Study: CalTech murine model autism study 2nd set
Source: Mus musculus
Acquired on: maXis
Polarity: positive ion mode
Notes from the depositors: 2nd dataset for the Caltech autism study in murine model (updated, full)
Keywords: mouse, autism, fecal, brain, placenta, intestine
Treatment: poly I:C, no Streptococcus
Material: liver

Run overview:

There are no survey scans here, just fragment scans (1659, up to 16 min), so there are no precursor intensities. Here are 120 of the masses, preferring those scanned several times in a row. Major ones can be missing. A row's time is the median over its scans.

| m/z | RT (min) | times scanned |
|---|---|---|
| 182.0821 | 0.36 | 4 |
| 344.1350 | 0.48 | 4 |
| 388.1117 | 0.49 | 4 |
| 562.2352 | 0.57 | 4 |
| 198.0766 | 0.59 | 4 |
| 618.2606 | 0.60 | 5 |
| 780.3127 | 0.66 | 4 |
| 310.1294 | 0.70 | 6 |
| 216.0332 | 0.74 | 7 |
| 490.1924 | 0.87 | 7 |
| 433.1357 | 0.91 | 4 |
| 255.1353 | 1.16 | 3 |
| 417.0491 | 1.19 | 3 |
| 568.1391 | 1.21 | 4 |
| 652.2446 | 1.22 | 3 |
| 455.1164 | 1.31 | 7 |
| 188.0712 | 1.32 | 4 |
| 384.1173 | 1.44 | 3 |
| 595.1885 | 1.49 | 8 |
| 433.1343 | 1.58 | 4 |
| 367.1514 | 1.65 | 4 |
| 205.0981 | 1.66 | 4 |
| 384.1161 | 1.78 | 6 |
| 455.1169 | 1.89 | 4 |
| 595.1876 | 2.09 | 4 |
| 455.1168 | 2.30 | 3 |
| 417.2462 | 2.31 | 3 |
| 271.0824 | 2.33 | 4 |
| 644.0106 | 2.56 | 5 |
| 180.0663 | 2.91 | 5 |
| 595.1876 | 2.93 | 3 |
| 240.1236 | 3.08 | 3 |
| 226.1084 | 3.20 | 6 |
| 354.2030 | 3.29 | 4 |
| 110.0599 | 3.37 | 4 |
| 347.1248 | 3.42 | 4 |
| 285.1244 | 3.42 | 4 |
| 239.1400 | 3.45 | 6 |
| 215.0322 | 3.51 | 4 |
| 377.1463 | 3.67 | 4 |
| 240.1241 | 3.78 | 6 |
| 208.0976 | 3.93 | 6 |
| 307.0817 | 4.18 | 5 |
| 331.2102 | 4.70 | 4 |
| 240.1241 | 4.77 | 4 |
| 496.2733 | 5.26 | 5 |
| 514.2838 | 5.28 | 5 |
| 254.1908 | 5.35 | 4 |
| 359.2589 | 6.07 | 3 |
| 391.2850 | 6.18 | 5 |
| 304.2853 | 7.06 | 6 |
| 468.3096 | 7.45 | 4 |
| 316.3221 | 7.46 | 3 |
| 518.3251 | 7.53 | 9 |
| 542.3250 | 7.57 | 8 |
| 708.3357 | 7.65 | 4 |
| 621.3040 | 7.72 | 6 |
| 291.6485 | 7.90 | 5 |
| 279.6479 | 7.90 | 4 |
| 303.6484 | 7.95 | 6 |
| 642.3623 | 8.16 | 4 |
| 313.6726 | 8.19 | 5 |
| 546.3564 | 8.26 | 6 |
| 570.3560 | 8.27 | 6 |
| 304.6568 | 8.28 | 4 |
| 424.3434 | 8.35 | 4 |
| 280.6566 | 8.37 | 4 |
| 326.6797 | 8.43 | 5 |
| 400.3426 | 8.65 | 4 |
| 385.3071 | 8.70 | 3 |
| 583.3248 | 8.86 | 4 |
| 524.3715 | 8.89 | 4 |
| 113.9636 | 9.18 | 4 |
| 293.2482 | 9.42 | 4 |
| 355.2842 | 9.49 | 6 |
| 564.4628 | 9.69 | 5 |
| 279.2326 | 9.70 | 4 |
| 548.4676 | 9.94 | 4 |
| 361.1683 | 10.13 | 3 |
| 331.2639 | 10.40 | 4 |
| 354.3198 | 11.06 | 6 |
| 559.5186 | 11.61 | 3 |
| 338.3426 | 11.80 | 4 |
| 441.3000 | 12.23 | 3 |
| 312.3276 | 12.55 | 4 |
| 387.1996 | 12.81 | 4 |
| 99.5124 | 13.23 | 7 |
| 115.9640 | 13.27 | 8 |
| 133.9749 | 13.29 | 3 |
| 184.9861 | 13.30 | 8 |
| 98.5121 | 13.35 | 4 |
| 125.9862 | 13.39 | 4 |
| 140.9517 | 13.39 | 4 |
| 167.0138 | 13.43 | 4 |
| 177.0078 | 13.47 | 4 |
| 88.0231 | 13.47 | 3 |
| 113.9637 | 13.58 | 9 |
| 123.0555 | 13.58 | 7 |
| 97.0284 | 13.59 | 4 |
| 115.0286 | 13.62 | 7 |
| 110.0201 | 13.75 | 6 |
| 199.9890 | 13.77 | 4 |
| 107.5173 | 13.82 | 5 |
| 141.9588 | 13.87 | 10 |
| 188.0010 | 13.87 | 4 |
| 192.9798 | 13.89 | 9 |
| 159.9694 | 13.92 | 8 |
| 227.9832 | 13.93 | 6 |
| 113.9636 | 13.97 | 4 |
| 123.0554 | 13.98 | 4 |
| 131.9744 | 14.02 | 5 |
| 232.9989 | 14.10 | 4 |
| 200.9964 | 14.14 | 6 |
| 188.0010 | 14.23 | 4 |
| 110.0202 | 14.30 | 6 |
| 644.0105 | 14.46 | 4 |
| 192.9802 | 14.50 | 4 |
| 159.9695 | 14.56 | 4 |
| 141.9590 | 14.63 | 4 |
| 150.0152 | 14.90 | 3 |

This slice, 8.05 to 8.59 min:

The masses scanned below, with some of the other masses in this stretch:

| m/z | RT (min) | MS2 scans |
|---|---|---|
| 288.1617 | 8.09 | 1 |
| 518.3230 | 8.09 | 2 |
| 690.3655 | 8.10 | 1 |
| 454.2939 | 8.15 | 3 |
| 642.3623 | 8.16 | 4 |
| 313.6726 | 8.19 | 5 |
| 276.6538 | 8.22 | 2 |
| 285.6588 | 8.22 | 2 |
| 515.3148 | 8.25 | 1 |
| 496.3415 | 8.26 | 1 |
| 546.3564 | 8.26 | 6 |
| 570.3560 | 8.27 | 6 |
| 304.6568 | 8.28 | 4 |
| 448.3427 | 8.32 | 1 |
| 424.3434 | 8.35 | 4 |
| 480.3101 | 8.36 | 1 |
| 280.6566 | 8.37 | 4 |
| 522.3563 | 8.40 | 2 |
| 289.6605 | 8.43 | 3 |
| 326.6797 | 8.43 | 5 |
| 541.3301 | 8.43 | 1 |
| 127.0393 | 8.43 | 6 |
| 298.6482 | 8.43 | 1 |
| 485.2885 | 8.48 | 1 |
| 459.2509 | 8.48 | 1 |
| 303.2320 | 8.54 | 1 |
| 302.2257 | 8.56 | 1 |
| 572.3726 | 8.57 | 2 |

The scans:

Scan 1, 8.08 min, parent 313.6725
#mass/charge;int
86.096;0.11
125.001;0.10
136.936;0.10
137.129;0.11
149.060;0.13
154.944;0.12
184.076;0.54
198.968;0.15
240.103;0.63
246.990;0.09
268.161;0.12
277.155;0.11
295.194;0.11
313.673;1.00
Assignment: Small ions: 86.096 C5H12N+. No confident formula. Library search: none.

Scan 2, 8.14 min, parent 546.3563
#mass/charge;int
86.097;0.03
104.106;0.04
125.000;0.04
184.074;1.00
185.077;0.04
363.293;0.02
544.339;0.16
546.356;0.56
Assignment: C28H53NO7P+; most likely C28H52NO7P as [M+H]+. No structure assigned. Class: Glycerophospholipids.
Peaks: 125.000 C2H6O4P+; 184.074 C5H15NO4P+; 546.356 C28H53NO7P+ (precursor)

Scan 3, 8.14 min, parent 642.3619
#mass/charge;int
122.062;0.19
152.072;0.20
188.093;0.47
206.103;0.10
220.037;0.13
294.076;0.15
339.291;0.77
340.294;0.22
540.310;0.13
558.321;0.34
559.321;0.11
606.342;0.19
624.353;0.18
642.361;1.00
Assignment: Precursor loses H2O to 624.353, 2 H2O to 606.342. Small ions: 152.072 C8H10NO2+. No confident formula. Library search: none.

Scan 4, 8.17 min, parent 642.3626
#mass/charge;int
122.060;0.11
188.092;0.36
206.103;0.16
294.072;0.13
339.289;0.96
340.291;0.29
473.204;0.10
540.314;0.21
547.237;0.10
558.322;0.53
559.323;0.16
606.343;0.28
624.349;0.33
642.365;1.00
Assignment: Precursor loses H2O to 624.349, 2 H2O to 606.343. Formula candidates: C29H57NO12P+, score 0.47. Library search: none.

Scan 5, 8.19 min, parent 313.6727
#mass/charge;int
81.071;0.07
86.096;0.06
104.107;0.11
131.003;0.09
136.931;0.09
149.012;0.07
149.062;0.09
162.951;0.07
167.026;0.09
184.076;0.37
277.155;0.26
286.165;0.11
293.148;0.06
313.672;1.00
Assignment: Small ions: 104.107 C5H14NO+, 86.096 C5H12N+, 81.071 C6H9+. Commonly read as 104.107 (choline), though other structures fit. No confident formula. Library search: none.

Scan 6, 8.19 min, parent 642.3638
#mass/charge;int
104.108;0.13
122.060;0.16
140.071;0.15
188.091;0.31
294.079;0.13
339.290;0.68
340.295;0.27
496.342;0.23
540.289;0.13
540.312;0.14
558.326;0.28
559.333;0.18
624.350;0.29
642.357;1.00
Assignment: Precursor loses H2O to 624.350. Small ions: 104.108 C5H14NO+. Commonly read as 104.108 (choline), though other structures fit. No confident formula. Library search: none.

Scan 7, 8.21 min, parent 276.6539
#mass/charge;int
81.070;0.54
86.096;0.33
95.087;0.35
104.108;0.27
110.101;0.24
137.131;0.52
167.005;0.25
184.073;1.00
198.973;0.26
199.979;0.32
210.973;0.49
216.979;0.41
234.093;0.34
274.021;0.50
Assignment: No confident formula. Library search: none.

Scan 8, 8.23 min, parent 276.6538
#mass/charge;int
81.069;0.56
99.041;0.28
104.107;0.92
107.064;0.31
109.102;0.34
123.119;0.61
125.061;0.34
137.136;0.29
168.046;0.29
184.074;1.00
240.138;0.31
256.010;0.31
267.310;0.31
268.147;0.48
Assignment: No confident formula. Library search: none.

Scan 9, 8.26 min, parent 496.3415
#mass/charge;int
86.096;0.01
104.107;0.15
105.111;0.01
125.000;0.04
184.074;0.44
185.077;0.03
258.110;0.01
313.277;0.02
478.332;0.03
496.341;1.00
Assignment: lysophosphatidylcholine; LPC 16:0; C24H50NO7P; [M+H]+.
Peaks: 104.107 C5H14NO+; 125.000 C2H6O4P+; 184.074 C5H15NO4P+; 478.332 C24H49NO6P+ loss of H2O; 496.341 C24H51NO7P+ (precursor)

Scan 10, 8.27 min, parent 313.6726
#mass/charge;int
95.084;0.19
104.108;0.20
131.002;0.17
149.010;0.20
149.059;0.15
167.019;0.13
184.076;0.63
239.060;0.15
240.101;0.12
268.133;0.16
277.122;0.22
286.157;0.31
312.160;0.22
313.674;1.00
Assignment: Small ions: 104.108 C5H14NO+. Commonly read as 104.108 (choline), though other structures fit. No confident formula. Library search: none.

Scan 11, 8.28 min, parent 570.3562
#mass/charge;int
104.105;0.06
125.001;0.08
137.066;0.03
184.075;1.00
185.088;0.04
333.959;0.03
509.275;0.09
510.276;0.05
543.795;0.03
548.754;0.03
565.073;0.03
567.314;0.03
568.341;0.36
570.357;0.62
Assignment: Tentatively the lipid LPC 22:5 (C30H52NO7P, [M+H]+). A better scan would help confirm this.
Peaks: 125.001 C2H6O4P+; 570.357 C30H53NO7P+ (precursor)

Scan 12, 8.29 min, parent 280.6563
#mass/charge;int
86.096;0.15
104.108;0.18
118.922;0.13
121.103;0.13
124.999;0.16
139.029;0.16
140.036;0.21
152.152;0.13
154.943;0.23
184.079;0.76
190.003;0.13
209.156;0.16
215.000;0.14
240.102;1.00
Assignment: Reads as inorganic or metal-containing ion. A better scan would help confirm this.

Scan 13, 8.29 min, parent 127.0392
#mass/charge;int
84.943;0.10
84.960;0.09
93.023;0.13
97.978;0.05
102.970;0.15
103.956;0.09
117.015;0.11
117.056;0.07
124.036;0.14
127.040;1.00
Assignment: Ion formula probably C6H7O3+. A better scan would help confirm this.

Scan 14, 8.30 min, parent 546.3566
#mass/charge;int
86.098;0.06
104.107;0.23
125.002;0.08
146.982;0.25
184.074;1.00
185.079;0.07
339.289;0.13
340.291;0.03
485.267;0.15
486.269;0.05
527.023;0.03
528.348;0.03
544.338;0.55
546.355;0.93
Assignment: C28H53NO7P+; most likely C28H52NO7P as [M+H]+. No structure assigned. Class: Glycerophospholipids.
Peaks: 86.098 C5H12N+; 104.107 C5H14NO+; 184.074 C5H15NO4P+; 339.289 C21H39O3+; 546.355 C28H53NO7P+ (precursor)

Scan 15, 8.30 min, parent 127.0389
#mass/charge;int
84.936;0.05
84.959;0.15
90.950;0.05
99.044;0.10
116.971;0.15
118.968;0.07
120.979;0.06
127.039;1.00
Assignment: Ion formula probably C6H7O3+. A better scan would help confirm this.

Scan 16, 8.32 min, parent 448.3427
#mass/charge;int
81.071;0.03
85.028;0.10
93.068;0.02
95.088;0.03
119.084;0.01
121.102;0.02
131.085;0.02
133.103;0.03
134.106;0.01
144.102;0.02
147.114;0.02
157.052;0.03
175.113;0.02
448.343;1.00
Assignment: Ion formula C27H46NO4+; adduct and structure open.
Peaks: 81.071 C6H9+; 85.028 C4H5O2+; 121.102 C9H13+; 131.085 C10H11+; 144.102 C7H14NO2+; 175.113 C12H15O+; 448.343 C27H46NO4+ (precursor)

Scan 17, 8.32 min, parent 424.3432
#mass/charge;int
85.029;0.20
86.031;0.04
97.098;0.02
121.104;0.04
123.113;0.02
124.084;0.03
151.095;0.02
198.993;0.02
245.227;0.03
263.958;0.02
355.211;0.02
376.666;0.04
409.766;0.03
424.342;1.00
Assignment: Ion formula C25H46NO4+; adduct and structure open.

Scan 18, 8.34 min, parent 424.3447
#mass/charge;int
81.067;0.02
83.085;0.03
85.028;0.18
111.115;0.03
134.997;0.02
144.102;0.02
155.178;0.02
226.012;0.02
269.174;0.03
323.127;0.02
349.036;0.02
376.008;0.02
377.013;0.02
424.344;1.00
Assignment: Ion formula probably C25H46NO4+. Class: Fatty Acyls.
Peaks: 83.085 C6H11+; 85.028 C4H5O2+; 144.102 C7H14NO2+; 269.174 C15H25O4+ loss of C10H21N; 424.344 C25H46NO4+ (precursor)

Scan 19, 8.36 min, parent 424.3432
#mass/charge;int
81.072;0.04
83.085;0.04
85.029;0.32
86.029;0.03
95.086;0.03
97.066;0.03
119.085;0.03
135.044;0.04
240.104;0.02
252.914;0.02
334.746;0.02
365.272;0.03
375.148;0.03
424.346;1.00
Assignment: Ion formula C25H46NO4+; adduct and structure open. Class: Fatty Acyls.
Peaks: 83.085 C6H11+; 85.029 C4H5O2+; 95.086 C7H11+; 119.085 C9H11+; 135.044 C8H7O2+; 365.272 C22H37O4+ loss of C3H9N; 424.346 C25H46NO4+ (precursor)

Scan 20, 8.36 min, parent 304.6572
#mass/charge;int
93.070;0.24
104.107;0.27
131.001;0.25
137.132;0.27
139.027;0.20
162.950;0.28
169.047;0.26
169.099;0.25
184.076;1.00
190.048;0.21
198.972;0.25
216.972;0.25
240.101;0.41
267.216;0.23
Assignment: Small ions: 104.107 C5H14NO+. Commonly read as 104.107 (choline), though other structures fit. No confident formula. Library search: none.

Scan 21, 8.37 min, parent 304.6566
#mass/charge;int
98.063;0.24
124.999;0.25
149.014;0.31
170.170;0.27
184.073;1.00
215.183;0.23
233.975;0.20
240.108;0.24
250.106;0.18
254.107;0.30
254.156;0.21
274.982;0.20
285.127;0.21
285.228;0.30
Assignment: No confident formula. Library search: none.

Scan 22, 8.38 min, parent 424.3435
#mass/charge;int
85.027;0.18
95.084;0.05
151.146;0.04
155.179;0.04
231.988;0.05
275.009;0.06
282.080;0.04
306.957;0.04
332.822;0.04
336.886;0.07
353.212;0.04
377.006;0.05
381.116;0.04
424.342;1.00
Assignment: Ion formula C25H46NO4+; adduct and structure open. A better scan would help confirm this.

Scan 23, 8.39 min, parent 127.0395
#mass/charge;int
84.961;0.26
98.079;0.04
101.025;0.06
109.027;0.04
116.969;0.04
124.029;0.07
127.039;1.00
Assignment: Ion formula probably C6H7O3+.

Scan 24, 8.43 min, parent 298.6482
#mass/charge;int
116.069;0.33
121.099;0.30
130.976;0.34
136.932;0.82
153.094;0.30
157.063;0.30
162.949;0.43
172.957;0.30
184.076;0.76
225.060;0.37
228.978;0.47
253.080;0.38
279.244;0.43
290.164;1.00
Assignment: No confident formula. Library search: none.

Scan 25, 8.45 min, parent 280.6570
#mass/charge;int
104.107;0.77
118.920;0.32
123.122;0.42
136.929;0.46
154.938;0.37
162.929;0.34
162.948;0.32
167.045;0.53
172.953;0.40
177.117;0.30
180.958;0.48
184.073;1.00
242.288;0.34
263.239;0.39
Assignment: Reads as inorganic or metal-containing ion. A better scan would help confirm this.

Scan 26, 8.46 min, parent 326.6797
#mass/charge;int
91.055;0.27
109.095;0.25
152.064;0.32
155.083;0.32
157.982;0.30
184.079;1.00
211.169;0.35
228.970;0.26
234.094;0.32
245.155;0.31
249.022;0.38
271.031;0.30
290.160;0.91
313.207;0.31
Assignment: Small ions: 91.055 C7H7+. Commonly read as 91.055 (benzyl or tropylium), though other structures fit. No confident formula. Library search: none.

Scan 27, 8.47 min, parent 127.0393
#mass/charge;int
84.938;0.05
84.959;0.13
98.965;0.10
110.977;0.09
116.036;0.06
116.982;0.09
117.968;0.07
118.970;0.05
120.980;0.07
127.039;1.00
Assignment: Ion formula probably C6H7O3+. A better scan would help confirm this.

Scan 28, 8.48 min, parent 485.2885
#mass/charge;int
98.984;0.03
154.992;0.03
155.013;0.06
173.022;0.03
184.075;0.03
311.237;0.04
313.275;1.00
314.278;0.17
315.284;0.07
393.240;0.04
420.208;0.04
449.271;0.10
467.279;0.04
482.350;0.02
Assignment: Level 3: C22H45O9P | [M+H]+ | LPG 16:0 or isomer. (lysophosphatidylglycerol).
Peaks: 173.022 C3H10O6P+; 313.275 C19H37O3+ loss of C3H9O6P; 449.271 C22H42O7P+ loss of 2 H2O

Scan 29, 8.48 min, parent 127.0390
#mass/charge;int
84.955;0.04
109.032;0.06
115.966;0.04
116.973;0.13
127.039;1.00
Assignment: Ion formula probably C6H7O3+.

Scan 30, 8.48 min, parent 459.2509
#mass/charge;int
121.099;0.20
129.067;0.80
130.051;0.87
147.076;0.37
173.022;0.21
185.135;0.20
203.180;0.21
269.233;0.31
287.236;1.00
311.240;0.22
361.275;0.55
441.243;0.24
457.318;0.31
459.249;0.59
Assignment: Precursor loses H2O to 441.243, H3PO4 to 361.275. No confident formula. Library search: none.

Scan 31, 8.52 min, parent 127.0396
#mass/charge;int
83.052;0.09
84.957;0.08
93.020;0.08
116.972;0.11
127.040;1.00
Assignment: Ion formula probably C6H7O3+.

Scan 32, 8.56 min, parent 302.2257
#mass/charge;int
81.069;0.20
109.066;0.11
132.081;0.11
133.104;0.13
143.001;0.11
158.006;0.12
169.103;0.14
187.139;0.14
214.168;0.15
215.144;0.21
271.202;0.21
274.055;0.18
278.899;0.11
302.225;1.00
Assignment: Small ions: 132.081 C9H10N+, 109.066 C7H9O+. No confident formula. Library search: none.

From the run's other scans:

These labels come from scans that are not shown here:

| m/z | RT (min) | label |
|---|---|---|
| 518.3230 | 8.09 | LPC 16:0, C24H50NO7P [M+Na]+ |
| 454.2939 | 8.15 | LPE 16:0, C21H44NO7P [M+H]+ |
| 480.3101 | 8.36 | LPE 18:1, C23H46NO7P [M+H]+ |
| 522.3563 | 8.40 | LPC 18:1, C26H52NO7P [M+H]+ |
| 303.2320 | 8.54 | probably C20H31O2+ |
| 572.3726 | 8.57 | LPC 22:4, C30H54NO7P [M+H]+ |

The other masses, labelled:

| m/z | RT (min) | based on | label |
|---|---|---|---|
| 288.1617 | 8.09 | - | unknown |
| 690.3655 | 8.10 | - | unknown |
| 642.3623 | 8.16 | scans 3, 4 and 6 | unknown |
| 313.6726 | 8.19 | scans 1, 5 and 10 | unknown |
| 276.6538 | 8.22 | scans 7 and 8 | unknown |
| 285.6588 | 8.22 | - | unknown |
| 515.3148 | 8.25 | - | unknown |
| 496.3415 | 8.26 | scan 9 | LPC 16:0, C24H50NO7P [M+H]+ |
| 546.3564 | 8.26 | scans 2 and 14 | probably C28H52NO7P [M+H]+ |
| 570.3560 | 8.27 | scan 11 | tentatively LPC 22:5, C30H52NO7P [M+H]+ |
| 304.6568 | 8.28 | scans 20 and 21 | unknown |
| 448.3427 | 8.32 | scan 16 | C27H46NO4+ |
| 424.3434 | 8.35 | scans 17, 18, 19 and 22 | probably C25H46NO4+ |
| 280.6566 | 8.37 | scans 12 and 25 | probably an inorganic or metal-containing ion |
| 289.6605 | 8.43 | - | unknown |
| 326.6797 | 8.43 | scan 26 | unknown |
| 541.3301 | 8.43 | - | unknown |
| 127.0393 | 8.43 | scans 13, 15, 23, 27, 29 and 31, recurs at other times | tentatively C6H7O3+ (perhaps background, or a peak's tail) |
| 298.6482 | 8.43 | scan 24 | unknown |
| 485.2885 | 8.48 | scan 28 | tentatively LPG 16:0 or an isomer, C22H45O9P [M+H]+ |
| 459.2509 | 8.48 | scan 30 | unknown |
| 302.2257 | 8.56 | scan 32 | unknown |